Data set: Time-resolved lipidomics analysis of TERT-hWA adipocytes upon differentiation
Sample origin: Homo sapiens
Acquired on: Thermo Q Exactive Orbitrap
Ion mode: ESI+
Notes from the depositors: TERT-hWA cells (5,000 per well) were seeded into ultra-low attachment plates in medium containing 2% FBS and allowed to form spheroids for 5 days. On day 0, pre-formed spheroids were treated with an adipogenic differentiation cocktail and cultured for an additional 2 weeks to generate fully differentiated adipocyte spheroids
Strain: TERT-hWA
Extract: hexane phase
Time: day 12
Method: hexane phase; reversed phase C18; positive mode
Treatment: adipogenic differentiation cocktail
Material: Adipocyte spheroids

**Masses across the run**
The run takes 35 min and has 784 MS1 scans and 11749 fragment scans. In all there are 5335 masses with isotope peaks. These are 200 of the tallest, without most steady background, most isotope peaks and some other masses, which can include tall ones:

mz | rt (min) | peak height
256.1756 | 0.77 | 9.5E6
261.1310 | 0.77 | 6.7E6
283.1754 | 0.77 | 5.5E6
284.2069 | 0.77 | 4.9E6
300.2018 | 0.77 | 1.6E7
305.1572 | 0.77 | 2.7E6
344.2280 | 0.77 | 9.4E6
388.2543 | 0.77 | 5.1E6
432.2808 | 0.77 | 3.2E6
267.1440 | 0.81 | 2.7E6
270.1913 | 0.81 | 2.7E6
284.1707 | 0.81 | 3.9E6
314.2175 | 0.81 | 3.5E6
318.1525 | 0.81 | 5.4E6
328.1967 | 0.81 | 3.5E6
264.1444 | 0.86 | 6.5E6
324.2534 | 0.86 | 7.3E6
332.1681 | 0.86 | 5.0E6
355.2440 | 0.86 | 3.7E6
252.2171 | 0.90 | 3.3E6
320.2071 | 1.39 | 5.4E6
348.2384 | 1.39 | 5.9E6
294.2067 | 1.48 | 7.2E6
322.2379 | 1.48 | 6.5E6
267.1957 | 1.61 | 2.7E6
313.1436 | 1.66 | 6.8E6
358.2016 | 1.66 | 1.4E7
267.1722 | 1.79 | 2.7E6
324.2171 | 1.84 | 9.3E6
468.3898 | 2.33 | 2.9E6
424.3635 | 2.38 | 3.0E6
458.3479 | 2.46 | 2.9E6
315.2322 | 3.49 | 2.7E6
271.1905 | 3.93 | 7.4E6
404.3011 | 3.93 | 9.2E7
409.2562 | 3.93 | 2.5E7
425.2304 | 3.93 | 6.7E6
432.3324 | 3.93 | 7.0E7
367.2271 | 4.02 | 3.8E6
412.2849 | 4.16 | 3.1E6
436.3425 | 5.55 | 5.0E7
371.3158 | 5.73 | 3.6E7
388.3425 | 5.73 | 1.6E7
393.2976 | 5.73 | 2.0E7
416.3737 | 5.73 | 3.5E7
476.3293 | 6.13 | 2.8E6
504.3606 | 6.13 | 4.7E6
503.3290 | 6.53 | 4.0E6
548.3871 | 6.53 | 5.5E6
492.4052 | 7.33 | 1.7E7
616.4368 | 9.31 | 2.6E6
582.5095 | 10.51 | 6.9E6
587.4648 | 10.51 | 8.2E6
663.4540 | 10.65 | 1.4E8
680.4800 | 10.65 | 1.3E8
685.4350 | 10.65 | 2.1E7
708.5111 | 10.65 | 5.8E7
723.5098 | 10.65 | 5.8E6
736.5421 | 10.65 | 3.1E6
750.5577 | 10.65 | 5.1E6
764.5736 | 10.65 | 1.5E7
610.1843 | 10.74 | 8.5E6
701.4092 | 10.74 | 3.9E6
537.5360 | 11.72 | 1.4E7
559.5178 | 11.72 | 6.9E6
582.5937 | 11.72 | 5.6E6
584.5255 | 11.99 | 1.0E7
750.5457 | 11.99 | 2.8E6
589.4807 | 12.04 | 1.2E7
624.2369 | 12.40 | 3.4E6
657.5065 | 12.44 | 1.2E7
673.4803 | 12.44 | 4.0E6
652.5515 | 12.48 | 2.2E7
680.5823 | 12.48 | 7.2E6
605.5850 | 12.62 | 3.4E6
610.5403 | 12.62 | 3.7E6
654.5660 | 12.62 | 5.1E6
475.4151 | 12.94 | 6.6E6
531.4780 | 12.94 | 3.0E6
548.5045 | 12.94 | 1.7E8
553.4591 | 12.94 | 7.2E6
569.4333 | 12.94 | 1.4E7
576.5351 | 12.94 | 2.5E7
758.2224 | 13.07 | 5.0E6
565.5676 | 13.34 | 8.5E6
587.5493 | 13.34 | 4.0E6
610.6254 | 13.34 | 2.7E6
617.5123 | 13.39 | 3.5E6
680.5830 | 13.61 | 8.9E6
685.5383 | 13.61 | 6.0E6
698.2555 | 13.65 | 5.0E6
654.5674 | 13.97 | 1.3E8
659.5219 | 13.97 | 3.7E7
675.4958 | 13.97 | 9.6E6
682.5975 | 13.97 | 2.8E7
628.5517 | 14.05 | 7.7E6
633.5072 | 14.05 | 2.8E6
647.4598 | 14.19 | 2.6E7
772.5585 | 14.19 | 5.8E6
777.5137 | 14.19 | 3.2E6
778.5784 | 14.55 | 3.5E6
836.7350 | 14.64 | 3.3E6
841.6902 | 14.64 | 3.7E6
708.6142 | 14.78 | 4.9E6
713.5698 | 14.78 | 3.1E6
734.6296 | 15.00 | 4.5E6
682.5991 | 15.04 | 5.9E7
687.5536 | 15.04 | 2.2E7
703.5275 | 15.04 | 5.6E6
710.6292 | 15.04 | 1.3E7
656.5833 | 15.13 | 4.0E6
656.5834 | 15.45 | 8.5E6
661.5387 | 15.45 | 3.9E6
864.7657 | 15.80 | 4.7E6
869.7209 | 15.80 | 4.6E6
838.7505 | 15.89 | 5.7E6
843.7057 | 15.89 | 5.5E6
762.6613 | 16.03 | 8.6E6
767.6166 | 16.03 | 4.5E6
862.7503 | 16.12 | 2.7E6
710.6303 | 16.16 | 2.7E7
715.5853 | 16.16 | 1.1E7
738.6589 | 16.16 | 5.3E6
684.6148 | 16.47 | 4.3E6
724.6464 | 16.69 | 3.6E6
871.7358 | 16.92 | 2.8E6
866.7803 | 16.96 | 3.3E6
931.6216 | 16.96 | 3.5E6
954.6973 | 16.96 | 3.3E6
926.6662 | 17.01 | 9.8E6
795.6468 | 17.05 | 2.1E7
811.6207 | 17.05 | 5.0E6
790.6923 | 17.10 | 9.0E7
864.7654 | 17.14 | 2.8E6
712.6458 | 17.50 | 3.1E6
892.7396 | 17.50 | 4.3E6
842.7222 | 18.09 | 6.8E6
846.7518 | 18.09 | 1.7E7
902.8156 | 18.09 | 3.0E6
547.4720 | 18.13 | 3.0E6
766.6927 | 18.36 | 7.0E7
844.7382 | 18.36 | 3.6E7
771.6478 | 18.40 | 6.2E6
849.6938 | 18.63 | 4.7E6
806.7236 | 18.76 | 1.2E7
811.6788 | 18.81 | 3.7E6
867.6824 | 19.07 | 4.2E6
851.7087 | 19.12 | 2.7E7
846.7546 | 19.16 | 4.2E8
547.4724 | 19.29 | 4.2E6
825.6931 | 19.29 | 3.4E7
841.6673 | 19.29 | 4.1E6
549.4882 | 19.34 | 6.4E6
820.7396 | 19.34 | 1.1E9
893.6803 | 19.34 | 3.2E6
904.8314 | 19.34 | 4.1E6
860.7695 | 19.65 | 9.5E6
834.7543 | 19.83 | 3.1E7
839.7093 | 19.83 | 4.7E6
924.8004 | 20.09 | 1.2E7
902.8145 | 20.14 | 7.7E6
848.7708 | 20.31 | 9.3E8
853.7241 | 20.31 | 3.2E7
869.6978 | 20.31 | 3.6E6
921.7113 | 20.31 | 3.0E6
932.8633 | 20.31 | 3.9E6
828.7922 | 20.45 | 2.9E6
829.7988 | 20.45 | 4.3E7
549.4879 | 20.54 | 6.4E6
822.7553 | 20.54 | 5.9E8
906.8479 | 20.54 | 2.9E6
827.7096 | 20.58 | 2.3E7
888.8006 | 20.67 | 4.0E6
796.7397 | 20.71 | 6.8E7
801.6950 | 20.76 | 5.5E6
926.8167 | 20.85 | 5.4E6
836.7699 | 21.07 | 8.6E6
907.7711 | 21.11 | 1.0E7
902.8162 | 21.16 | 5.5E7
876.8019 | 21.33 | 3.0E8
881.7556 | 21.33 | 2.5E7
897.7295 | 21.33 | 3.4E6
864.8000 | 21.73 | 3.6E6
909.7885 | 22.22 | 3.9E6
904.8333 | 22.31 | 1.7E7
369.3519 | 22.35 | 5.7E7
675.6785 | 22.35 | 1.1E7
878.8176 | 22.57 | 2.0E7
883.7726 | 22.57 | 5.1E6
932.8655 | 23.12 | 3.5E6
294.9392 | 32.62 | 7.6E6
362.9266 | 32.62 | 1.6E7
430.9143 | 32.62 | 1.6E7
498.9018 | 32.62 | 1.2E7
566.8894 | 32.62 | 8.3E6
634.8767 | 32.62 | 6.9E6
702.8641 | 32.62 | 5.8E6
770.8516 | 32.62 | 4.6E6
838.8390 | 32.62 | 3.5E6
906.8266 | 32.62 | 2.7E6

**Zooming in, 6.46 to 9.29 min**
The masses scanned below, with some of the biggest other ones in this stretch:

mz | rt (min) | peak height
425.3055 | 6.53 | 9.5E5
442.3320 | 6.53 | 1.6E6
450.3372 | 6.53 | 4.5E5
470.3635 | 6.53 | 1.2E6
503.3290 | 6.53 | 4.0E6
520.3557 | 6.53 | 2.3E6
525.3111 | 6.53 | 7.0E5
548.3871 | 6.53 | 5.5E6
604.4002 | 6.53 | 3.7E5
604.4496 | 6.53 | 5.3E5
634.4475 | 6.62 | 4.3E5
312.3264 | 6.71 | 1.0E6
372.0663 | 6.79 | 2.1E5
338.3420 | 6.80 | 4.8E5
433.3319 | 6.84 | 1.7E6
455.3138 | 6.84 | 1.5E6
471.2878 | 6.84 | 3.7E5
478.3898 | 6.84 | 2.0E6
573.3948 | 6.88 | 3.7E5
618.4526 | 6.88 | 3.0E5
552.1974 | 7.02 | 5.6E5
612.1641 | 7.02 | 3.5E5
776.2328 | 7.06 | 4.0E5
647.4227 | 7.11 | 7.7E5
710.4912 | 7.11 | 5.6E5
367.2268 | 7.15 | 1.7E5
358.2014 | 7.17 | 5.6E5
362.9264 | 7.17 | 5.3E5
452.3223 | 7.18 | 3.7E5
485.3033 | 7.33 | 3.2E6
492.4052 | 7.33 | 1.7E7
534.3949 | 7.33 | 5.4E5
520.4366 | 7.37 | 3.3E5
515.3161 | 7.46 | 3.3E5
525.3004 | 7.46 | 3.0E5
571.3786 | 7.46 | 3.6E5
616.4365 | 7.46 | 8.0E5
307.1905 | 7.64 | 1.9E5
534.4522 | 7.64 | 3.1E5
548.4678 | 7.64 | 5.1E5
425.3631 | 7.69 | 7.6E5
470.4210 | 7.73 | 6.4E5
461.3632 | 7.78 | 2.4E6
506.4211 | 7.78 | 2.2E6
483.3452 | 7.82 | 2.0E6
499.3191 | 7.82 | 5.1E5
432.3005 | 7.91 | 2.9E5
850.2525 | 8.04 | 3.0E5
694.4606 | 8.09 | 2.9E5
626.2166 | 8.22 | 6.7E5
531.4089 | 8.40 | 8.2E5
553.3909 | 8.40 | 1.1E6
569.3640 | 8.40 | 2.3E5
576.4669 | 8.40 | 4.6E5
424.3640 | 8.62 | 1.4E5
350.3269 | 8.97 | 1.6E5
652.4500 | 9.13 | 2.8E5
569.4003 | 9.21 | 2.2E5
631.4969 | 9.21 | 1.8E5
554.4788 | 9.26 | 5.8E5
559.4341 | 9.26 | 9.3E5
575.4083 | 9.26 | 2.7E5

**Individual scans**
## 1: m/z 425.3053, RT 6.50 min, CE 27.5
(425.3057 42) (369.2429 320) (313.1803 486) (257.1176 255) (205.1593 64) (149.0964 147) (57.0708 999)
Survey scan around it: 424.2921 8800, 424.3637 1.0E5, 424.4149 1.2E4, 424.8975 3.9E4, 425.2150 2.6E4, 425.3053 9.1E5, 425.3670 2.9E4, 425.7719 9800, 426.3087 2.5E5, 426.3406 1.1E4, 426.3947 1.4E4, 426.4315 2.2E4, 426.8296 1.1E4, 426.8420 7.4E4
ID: Ion formula C28H41O3+; adduct and structure open. (p = 0.91).
Peak assignments: 57.0708: C4H9+ | 149.0964: C10H13O+ | 205.1593: C14H21O+ | 257.1176: C16H17O3+ | 313.1803: C20H25O3+ | 369.2429: C24H33O3+ | 425.3057: C28H41O3+ precursor

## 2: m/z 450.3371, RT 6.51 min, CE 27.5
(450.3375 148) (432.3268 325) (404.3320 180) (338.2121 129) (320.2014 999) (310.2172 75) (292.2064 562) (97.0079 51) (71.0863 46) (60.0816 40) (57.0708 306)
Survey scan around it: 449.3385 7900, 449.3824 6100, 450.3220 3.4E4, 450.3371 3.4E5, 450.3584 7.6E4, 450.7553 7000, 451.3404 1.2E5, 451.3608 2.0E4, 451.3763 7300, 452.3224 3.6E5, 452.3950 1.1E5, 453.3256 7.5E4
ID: Best formula C30H43NO2 as [M+H]+; not identified further.
Peak assignments: 57.0708: C4H9+ | 60.0816: C3H10N+ | 71.0863: C5H11+ | 292.2064: C21H26N+ | 310.2172: C21H28NO+ | 320.2014: C22H26NO+ | 338.2121: C22H28NO2+ | 404.3320: C29H42N+ | 432.3268: C30H42NO+ | 450.3375: C30H44NO2+ precursor

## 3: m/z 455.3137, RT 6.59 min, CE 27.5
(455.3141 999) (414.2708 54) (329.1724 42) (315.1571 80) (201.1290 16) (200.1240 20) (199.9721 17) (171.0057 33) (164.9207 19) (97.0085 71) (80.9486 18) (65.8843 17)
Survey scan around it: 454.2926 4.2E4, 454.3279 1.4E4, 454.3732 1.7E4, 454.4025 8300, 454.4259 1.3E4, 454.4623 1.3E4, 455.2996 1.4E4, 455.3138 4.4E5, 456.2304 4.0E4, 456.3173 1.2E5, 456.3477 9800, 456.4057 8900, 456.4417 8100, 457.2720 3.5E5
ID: [M+Na]+ of C27H44O4; a weak lead is 2-O-decyl 1-O-nonyl benzene-1,2-dicarboxylate, CCCCCCCCCCOC(=O)c1ccccc1C(=O)OCCCCCCCCC or something close to it.

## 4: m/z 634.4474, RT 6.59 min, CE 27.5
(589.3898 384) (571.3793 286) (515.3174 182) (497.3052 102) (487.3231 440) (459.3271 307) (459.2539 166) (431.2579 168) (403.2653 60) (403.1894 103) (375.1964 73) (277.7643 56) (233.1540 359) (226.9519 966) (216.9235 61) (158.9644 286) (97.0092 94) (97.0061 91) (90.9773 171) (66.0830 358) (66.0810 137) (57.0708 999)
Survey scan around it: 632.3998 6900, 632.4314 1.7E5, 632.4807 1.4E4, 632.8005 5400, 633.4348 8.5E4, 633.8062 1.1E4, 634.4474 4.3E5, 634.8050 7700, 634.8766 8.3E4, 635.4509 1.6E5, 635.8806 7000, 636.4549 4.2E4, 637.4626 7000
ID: Precursor loses C2H7N to 589.3898. By mass alone: 57.0708 C4H9+. No confident formula. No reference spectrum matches.

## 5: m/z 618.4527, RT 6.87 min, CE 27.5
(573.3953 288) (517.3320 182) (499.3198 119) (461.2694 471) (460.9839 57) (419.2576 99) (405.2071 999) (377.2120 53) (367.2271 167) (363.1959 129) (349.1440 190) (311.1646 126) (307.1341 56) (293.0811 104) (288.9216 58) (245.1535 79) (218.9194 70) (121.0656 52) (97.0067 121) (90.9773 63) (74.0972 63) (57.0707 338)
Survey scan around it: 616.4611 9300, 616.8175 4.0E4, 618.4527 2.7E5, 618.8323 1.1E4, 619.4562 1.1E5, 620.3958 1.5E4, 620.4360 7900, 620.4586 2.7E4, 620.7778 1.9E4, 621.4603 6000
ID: Precursor loses C2H7N to 573.3953. Formula candidates: C40H60NO4+, score 0.65. If C40H60NO4+: assigned product ions: 573.3953 C38H53O4+, 517.3320 C34H45O4+, 461.2694 C30H37O4+, 405.2071 C26H29O4+, 377.2120 C25H29O3+, 367.2271 C24H31O3+, 363.1959 C24H27O3+, 349.1440 C22H21O4+, 311.1646 C20H23O3+, 307.1341 C20H19O3+, 293.0811 C18H13O4+, 121.0656 C8H9O+, 74.0972 C4H12N+, 57.0707 C4H9+. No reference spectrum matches.

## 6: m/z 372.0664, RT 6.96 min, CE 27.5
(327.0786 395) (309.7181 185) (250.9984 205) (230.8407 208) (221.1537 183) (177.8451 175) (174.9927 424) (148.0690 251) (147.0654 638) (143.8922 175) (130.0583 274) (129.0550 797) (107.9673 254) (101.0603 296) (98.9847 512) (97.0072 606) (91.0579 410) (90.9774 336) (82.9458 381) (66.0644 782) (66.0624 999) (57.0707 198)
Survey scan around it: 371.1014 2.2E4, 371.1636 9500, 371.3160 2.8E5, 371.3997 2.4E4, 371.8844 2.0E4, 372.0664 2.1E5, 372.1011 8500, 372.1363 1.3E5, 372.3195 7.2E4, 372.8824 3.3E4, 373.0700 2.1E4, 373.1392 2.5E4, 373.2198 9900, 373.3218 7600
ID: By mass alone: 129.0550 C6H9O3+, 101.0603 C5H9O2+, 57.0707 C4H9+. No confident formula. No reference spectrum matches. The spectrum may be mixed.

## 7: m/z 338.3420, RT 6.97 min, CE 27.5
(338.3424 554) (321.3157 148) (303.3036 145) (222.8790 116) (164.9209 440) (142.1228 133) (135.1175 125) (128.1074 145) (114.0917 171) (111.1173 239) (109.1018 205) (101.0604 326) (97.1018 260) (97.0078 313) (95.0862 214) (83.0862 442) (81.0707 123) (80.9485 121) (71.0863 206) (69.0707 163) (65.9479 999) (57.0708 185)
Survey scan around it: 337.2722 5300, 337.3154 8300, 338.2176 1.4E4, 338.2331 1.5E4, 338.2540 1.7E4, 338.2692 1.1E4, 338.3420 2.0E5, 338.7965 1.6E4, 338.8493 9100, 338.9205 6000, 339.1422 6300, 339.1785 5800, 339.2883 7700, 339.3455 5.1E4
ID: Ion formula C22H44NO+; adduct and structure open. (p = 0.99).
Peak assignments: 57.0708: C4H9+ | 69.0707: C5H9+ | 71.0863: C5H11+ | 81.0707: C6H9+ | 83.0862: C6H11+ | 95.0862: C7H11+ | 97.1018: C7H13+ | 109.1018: C8H13+ | 111.1173: C8H15+ | 114.0917: C6H12NO+ | 128.1074: C7H14NO+ | 135.1175: C10H15+ | 142.1228: C8H16NO+ | 321.3157: C22H41O+ | 338.3424: C22H44NO+ precursor

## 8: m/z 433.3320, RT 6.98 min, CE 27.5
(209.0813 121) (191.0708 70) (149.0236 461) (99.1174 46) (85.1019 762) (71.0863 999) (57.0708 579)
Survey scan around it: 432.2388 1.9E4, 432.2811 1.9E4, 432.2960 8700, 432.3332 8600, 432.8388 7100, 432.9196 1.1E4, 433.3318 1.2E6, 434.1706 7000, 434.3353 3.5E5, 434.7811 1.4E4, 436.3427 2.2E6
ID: This mass peaks at the same time as that of scan 3, and together they fit one molecule, C27H44O4, as [M+Na]+ there and [M+H]+ here. That would make the ion C27H45O4+.
Possible structures for C27H44O4 [M+H]+ (probability): CC(C)CCCCCCCOC(=O)c1ccccc1C(=O)OCCCCCCC(C)C (0.14) | 2-O-decyl 1-O-nonyl benzene-1,2-dicarboxylate, CCCCCCCCCCOC(=O)c1ccccc1C(=O)OCCCCCCCCC (0.09) | not listed (0.77)
Peak assignments: 57.0708: C4H9+ | 71.0863: C5H11+ | 85.1019: C6H13+ | 99.1174: C7H15+ | 149.0236: C8H5O3+ | 191.0708: C11H11O3+ | 209.0813: C11H13O4+

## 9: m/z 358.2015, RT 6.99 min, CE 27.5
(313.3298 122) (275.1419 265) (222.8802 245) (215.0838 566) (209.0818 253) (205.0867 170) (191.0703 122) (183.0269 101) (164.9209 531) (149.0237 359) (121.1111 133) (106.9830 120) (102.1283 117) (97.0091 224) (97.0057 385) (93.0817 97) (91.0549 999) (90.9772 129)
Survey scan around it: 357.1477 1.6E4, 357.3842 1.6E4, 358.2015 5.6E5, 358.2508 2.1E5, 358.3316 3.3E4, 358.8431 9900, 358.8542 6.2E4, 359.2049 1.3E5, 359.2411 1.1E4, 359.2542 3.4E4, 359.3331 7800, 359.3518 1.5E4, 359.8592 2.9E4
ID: Tentative composition C21H28NO4+. A better scan would help confirm this. Much of the strong signal is not assigned to this ion.

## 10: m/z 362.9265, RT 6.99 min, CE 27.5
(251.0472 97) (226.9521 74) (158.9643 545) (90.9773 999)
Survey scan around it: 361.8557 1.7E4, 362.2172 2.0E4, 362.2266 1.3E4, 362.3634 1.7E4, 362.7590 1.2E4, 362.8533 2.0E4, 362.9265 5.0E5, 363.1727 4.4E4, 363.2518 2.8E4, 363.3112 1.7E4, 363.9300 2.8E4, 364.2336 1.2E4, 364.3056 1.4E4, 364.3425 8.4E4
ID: Likely salt cluster ion. (p = 0.94)

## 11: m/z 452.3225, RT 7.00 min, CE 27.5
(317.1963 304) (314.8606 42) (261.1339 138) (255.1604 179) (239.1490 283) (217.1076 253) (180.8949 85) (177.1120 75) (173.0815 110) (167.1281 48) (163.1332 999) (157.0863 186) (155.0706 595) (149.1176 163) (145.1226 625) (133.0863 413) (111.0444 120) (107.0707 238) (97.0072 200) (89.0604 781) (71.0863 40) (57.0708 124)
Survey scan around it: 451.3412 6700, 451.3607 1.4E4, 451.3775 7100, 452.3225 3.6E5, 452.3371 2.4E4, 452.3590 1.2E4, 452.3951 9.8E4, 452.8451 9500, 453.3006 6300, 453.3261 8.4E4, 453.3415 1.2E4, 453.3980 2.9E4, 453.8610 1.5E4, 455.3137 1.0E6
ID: Likely Bis[2-(2-butoxyethoxy)ethyl] hexandioate, CCCCOCCOCCOC(=O)CCCCC(=O)OCCOCCOCCCC (C22H42O8, [M+NH4]+). (p = 0.71).
Possible structures for C22H42O8 [M+NH4]+ (probability): Bis[2-(2-butoxyethoxy)ethyl] hexandioate, CCCCOCCOCCOC(=O)CCCCC(=O)OCCOCCOCCCC (0.71) | not listed (0.29)
Peak assignments: 57.0708: C4H9+ (piece *CCCC) | 71.0863: C5H11+ | 89.0604: C4H9O2+ | 107.0707: C4H11O3+ | 111.0444: C6H7O2+ | 133.0863: C6H13O3+ | 145.1226: C8H17O2+ (piece *CCOCCOCCCC) | 149.1176: C7H17O3+ | 155.0706: C8H11O3+ | 157.0863: C8H13O3+ | 163.1332: C8H19O3+ (piece *OCCOCCOCCCC) | 173.0815: C8H13O4+ | 177.1120: C8H17O4+ | 217.1076: C10H17O5+ | 239.1490: C10H23O6+

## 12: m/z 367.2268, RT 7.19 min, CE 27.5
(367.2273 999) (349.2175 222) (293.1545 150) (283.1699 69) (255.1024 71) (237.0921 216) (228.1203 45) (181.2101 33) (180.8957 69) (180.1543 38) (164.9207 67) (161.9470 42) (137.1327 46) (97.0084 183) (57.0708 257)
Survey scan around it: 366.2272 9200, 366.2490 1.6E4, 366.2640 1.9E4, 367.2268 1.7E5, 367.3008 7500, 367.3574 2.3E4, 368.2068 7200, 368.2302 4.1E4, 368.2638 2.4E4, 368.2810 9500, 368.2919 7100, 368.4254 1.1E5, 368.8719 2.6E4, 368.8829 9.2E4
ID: Ion formula C24H31O3+; adduct and structure open. (p = 0.99).
Peak assignments: 57.0708: C4H9+ | 137.1327: C10H17+ | 237.0921: C16H13O2+ | 255.1024: C16H15O3+ | 283.1699: C19H23O2+ | 293.1545: C20H21O2+ | 349.2175: C24H29O2+ | 367.2273: C24H31O3+ precursor

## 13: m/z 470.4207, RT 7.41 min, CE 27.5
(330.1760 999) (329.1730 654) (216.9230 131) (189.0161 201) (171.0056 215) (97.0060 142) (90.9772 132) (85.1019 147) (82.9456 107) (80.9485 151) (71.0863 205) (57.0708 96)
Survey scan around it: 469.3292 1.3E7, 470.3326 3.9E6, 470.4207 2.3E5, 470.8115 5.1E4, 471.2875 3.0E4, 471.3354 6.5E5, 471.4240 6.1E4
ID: Tentative composition C28H56NO4+. A better scan would help confirm this. The spectrum may be mixed.

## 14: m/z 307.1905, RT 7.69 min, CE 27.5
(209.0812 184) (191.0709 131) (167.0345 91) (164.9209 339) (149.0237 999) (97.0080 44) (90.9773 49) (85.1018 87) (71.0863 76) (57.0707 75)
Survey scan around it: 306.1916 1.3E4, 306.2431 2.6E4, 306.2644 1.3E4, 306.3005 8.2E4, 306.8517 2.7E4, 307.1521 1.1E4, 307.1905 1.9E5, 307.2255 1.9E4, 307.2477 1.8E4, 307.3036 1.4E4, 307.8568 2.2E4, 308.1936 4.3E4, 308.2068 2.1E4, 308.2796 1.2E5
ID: Ion C18H27O4+, likely [M+H]+ of C18H26O4; structure open. (p = 0.92). Likely class: Benzene and substituted derivatives.
Peak assignments: 57.0707: C4H9+ | 71.0863: C5H11+ | 85.1018: C6H13+ | 149.0237: C8H5O3+ | 167.0345: C8H7O4+ | 191.0709: C11H11O3+ | 209.0812: C11H13O4+

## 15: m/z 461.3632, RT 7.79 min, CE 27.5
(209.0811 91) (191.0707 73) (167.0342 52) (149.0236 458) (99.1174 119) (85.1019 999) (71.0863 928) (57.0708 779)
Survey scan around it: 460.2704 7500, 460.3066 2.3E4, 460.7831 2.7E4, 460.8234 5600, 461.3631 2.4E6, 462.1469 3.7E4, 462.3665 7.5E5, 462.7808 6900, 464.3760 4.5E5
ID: Ion formula C29H49O4+; adduct and structure open. (p = 1.00). Likely class: Benzene and substituted derivatives.
Peak assignments: 57.0708: C4H9+ | 71.0863: C5H11+ | 85.1019: C6H13+ | 99.1174: C7H15+ | 149.0236: C8H5O3+ | 167.0342: C8H7O4+ | 191.0707: C11H11O3+ | 209.0811: C11H13O4+

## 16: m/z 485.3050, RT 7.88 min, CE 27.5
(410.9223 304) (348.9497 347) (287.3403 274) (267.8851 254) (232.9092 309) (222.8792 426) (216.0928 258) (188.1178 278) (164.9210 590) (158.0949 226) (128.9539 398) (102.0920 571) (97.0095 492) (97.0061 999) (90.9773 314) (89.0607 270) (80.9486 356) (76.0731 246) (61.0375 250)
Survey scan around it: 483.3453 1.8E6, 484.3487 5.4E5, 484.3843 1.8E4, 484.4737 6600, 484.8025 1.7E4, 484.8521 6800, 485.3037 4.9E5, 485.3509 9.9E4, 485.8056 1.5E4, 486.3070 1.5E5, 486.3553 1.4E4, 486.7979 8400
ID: By mass alone: 102.0920 C5H12NO+, 89.0607 C4H9O2+. Often a marker: 89.0607 (polyethylene glycol unit); isomers are possible. No confident formula. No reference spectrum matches.

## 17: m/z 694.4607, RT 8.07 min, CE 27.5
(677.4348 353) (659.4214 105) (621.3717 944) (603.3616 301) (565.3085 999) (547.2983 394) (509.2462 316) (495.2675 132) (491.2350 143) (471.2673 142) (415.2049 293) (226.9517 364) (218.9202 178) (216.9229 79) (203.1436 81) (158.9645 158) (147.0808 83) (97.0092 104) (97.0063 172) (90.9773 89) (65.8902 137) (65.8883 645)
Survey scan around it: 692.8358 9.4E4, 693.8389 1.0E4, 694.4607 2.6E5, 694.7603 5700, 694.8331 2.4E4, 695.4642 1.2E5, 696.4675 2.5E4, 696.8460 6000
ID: Precursor loses NH3 to 677.4348. No confident formula. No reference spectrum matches.

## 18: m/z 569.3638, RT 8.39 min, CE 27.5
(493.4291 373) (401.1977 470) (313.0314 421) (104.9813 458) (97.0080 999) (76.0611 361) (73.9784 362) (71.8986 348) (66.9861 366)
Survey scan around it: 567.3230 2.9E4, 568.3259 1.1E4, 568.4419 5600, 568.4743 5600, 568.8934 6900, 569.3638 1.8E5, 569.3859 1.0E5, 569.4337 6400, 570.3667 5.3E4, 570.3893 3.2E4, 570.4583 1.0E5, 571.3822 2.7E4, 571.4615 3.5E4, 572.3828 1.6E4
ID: Ion formula C30H58KO5S+; adduct and structure open. This ion alone may not settle the call.

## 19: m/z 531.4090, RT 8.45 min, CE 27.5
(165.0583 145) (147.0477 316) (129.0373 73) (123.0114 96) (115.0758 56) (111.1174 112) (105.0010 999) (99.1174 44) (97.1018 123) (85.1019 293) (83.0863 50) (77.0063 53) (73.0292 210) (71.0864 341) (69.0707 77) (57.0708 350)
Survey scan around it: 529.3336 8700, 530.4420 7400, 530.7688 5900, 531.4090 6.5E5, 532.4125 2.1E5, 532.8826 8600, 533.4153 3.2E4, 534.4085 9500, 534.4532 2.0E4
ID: Comes out with scan 18, and together they fit one molecule, C30H58O5S, as [M+K]+ there and [M+H]+ here. [M+H]+ of C30H58O5S; probably CCCCCCCCCCCCOC(=O)CCSCCC(=O)OCCCCCCC(O)CCCCC or a near isomer. (p = 0.84). Likely class: Carboxylic acids and derivatives.
Peak assignments: 57.0708: C4H9+ | 69.0707: C5H9+ | 71.0864: C5H11+ | 73.0292: C3H5O2+ | 77.0063: C2H5OS+ | 83.0863: C6H11+ | 85.1019: C6H13+ | 97.1018: C7H13+ | 99.1174: C7H15+ | 105.0010: C3H5O2S+ | 111.1174: C8H15+ | 115.0758: C6H11O2+ | 123.0114: C3H7O3S+ | 129.0373: C6H9OS+ | 147.0477: C6H11O2S+ | 165.0583: C6H13O3S+

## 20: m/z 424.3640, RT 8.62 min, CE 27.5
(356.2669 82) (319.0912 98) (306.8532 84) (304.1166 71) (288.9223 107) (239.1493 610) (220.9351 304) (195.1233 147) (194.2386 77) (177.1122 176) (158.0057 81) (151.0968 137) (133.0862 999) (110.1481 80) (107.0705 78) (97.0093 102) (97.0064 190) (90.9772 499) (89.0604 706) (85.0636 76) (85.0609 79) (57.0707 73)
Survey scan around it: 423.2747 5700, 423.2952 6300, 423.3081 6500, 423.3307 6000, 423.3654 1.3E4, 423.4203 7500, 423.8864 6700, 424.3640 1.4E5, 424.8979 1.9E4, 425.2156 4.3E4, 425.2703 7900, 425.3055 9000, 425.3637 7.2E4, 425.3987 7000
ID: [M+NH4]+ of C22H46O6; a weak lead is Laureth-5, CCCCCCCCCCCCOCCOCCOCCOCCOCCO or something close to it. (p = 0.58). Likely class: Organooxygen compounds.
Peak assignments: 57.0707: C4H9+ | 107.0705: C4H11O3+ | 151.0968: C6H15O4+ | 195.1233: C8H19O5+ | 239.1493: C10H23O6+

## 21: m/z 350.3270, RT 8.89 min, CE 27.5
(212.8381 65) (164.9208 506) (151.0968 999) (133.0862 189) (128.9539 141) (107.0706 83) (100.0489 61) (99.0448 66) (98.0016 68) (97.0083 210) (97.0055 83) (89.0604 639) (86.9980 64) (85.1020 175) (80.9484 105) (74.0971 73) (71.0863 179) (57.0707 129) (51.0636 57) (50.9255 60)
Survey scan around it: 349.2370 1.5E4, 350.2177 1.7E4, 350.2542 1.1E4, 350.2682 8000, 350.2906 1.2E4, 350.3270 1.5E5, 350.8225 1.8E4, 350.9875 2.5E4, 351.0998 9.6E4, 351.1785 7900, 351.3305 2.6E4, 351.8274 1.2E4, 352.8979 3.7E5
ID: Ion C19H44NO4+, likely [M+NH4]+ of C19H40O4; structure open. (p = 0.90). Likely class: Organooxygen compounds.
Possible structures for C19H40O4 [M+NH4]+ (probability): 2-[2-(2-tridecoxyethoxy)ethoxy]ethanol, CCCCCCCCCCCCCOCCOCCOCCO (0.49) | 2-[2-(2-tridecan-2-yloxyethoxy)ethoxy]ethanol, CCCCCCCCCCCC(C)OCCOCCOCCO (0.05) | not listed (0.46)
Peak assignments: 57.0707: C4H9+ | 71.0863: C5H11+ | 85.1020: C6H13+ | 99.0448: C5H7O2+ | 107.0706: C4H11O3+ | 151.0968: C6H15O4+

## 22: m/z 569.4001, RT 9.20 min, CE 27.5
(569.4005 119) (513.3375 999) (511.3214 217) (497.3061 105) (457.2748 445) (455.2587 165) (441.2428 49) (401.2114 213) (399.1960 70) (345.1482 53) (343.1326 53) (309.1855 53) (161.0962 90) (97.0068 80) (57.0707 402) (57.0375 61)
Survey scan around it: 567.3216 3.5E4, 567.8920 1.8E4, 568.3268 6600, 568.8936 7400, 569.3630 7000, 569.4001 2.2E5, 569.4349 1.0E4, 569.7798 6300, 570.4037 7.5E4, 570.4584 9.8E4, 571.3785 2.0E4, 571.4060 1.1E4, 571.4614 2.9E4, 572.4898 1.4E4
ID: Formula candidates: C39H53O3+, score 0.66. If right, neutral C39H52O3, [M+H]+. If C39H53O3+: fragments: 513.3375 C35H45O3+, 511.3214 C35H43O3+, 497.3061 C34H41O3+, 457.2748 C31H37O3+, 455.2587 C31H35O3+, 441.2428 C30H33O3+, 401.2114 C27H29O3+, 399.1960 C27H27O3+, 309.1855 C21H25O2+, 161.0962 C11H13O+, 57.0707 C4H9+. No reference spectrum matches.

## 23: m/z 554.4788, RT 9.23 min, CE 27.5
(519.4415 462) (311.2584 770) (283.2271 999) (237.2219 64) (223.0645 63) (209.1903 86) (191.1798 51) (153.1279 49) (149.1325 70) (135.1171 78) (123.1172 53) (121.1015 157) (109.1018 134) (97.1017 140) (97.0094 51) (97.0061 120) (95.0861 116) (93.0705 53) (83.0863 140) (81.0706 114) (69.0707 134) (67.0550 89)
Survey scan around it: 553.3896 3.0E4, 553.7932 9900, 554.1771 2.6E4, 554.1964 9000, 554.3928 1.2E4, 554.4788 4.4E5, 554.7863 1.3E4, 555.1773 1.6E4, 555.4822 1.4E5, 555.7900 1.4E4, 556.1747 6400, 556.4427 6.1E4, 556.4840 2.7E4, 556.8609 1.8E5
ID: [M+NH4]+ of DG 14:1_16:1, C33H60O5 (rule-based lipid annotation). Chain lengths come from the fragments; sn-positions and double-bond positions are open.
Peak assignments: 67.0550: C5H7+ | 69.0707: C5H9+ | 81.0706: C6H9+ | 83.0863: C6H11+ | 93.0705: C7H9+ | 95.0861: C7H11+ | 97.1017: C7H13+ | 109.1018: C8H13+ | 121.1015: C9H13+ | 123.1172: C9H15+ | 135.1171: C10H15+ | 149.1325: C11H17+ | 153.1279: C10H17O+ | 191.1798: C14H23+ | 209.1903: C14H25O+ | 237.2219: C16H29O+ | 283.2271: C17H31O3+ | 311.2584: C19H35O3+ | 519.4415: C33H59O4+

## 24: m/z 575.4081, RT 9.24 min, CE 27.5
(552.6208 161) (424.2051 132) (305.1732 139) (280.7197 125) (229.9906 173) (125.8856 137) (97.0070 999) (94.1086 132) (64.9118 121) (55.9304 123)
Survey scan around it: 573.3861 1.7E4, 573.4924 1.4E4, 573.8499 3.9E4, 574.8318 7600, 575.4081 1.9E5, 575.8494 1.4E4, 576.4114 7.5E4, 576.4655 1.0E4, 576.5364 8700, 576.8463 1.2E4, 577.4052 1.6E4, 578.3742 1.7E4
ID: Elutes with scan 23, and the two masses fit one molecule, C33H60O5, as [M+NH4]+ there and [M+K]+ here. That would make the ion C33H60KO5+.

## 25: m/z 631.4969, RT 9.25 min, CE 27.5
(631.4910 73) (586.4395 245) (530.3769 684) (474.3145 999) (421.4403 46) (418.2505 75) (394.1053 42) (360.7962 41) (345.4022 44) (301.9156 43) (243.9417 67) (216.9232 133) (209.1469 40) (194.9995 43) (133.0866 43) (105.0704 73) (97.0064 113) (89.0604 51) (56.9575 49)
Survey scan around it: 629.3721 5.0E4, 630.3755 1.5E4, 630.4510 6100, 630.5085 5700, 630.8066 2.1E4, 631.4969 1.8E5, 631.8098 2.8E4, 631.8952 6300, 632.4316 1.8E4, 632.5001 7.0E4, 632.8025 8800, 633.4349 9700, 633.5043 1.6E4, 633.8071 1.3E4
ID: Precursor loses C2H7N to 586.4395. By mass alone: 105.0704 C8H9+, 89.0604 C4H9O2+. No confident formula. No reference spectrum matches.

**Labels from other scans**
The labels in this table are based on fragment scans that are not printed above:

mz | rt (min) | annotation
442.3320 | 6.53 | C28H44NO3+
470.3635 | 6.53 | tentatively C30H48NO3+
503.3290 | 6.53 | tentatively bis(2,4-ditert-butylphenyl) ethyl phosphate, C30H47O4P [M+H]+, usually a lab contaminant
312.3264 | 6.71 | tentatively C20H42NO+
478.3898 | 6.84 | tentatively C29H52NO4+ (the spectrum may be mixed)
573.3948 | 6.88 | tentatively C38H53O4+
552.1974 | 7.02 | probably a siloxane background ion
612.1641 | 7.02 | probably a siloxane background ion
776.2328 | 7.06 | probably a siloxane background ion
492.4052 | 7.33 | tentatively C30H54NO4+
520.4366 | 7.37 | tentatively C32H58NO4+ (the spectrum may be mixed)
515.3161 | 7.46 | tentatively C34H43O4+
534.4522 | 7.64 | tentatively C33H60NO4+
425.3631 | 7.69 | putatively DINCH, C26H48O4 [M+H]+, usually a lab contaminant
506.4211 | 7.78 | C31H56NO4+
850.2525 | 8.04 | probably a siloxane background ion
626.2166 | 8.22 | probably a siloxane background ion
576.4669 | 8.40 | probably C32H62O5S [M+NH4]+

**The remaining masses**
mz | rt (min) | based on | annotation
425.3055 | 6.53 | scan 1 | C28H41O3+
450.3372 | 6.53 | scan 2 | probably C30H43NO2 [M+H]+
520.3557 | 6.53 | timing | probably [M+NH4]+ of the molecule that gives 503.3290 (tentatively bis(2,4-ditert-butylphenyl) ethyl phosphate), usually a lab contaminant
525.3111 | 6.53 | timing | probably [M+Na]+ of the molecule that gives 503.3290 (tentatively bis(2,4-ditert-butylphenyl) ethyl phosphate), usually a lab contaminant
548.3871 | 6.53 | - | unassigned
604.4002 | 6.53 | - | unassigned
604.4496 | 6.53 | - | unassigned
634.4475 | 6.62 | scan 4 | unassigned
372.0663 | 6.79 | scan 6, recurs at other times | unassigned (perhaps background, or a peak's tail)
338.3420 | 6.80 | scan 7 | C22H44NO+
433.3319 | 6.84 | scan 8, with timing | probably [M+H]+ of the molecule that gives 455.3138 (C27H44O4), usually a lab contaminant
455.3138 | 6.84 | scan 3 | tentatively 2-O-decyl 1-O-nonyl benzene-1,2-dicarboxylate or an isomer, C27H44O4 [M+Na]+, usually a lab contaminant
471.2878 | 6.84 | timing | probably [M+K]+ of the molecule that gives 455.3138 (C27H44O4), usually a lab contaminant
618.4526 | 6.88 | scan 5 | unassigned
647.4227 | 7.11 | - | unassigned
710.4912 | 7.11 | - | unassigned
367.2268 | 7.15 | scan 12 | C24H31O3+
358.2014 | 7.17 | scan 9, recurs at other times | tentatively C21H28NO4+ (the spectrum may be mixed) (perhaps background, or a peak's tail)
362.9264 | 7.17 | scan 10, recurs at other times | probably a salt cluster ion (perhaps background, or a peak's tail)
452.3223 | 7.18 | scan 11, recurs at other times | likely Bis[2-(2-butoxyethoxy)ethyl] hexandioate, C22H42O8 [M+NH4]+, usually a lab contaminant (perhaps background, or a peak's tail)
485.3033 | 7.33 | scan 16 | unassigned
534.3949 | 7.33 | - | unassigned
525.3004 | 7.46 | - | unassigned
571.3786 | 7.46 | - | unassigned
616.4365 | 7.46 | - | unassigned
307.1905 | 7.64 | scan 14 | probably C18H26O4 [M+H]+
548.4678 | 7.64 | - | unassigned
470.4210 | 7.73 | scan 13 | tentatively C28H56NO4+ (the spectrum may be mixed)
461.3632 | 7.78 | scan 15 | C29H49O4+, which with 483.3452 and 499.3191 fits [M+H]+ of C29H48O4
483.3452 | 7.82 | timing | probably [M+Na]+ of the molecule that gives 461.3632 (C29H48O4)
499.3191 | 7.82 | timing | probably [M+K]+ of the molecule that gives 461.3632 (C29H48O4)
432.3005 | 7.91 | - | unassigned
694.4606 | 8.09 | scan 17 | unassigned
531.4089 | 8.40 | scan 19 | likely CCCCCCCCCCCCOC(=O)CCSCCC(=O)OCCCCCCC(O)CCCCC or an isomer, C30H58O5S [M+H]+, usually a lab contaminant
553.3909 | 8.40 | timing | probably [M+Na]+ of the molecule that gives 531.4089 (likely CCCCCCCCCCCCOC(=O)CCSCCC(=O)OCCCCCCC(O)CCCCC or an isomer), usually a lab contaminant
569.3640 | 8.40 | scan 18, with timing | probably [M+K]+ of the molecule that gives 531.4089 (likely CCCCCCCCCCCCOC(=O)CCSCCC(=O)OCCCCCCC(O)CCCCC or an isomer), usually a lab contaminant
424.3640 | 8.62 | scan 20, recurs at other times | tentatively Laureth-5 or an isomer, C22H46O6 [M+NH4]+, usually a lab contaminant (perhaps background, or a peak's tail)
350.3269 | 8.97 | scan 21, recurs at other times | probably C19H40O4 [M+NH4]+ (perhaps background, or a peak's tail)
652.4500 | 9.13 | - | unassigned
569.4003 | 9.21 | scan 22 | unassigned
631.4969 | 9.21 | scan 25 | unassigned
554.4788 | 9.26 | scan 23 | DG 14:1_16:1, C33H60O5 [M+NH4]+
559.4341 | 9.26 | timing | probably [M+Na]+ of the molecule that gives 554.4788 (DG 14:1_16:1)
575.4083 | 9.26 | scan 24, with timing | probably [M+K]+ of the molecule that gives 554.4788 (DG 14:1_16:1)

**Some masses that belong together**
- At 6.53 min, 3 masses probably come from one molecule, tentatively bis(2,4-ditert-butylphenyl) ethyl phosphate (C30H47O4P), usually a lab contaminant: 503.3290 [M+H]+, 525.3111 [M+Na]+ and 520.3557 [M+NH4]+.
- At 6.84 min, 3 masses probably come from one molecule, tentatively 2-O-decyl 1-O-nonyl benzene-1,2-dicarboxylate or an isomer (C27H44O4), usually a lab contaminant: 455.3138 [M+Na]+, 433.3319 [M+H]+ and 471.2878 [M+K]+.
- At 7.78 min, 3 masses probably come from one molecule, C29H48O4: 461.3632 [M+H]+, 483.3452 [M+Na]+ and 499.3191 [M+K]+.
- At 8.40 min, 3 masses probably come from one molecule, likely CCCCCCCCCCCCOC(=O)CCSCCC(=O)OCCCCCCC(O)CCCCC or an isomer (C30H58O5S), usually a lab contaminant: 531.4089 [M+H]+, 553.3909 [M+Na]+ and 569.3640 [M+K]+.
- At 9.26 min, 3 masses probably come from one molecule, DG 14:1_16:1 (C33H60O5): 554.4788 [M+NH4]+, 559.4341 [M+Na]+ and 575.4083 [M+K]+.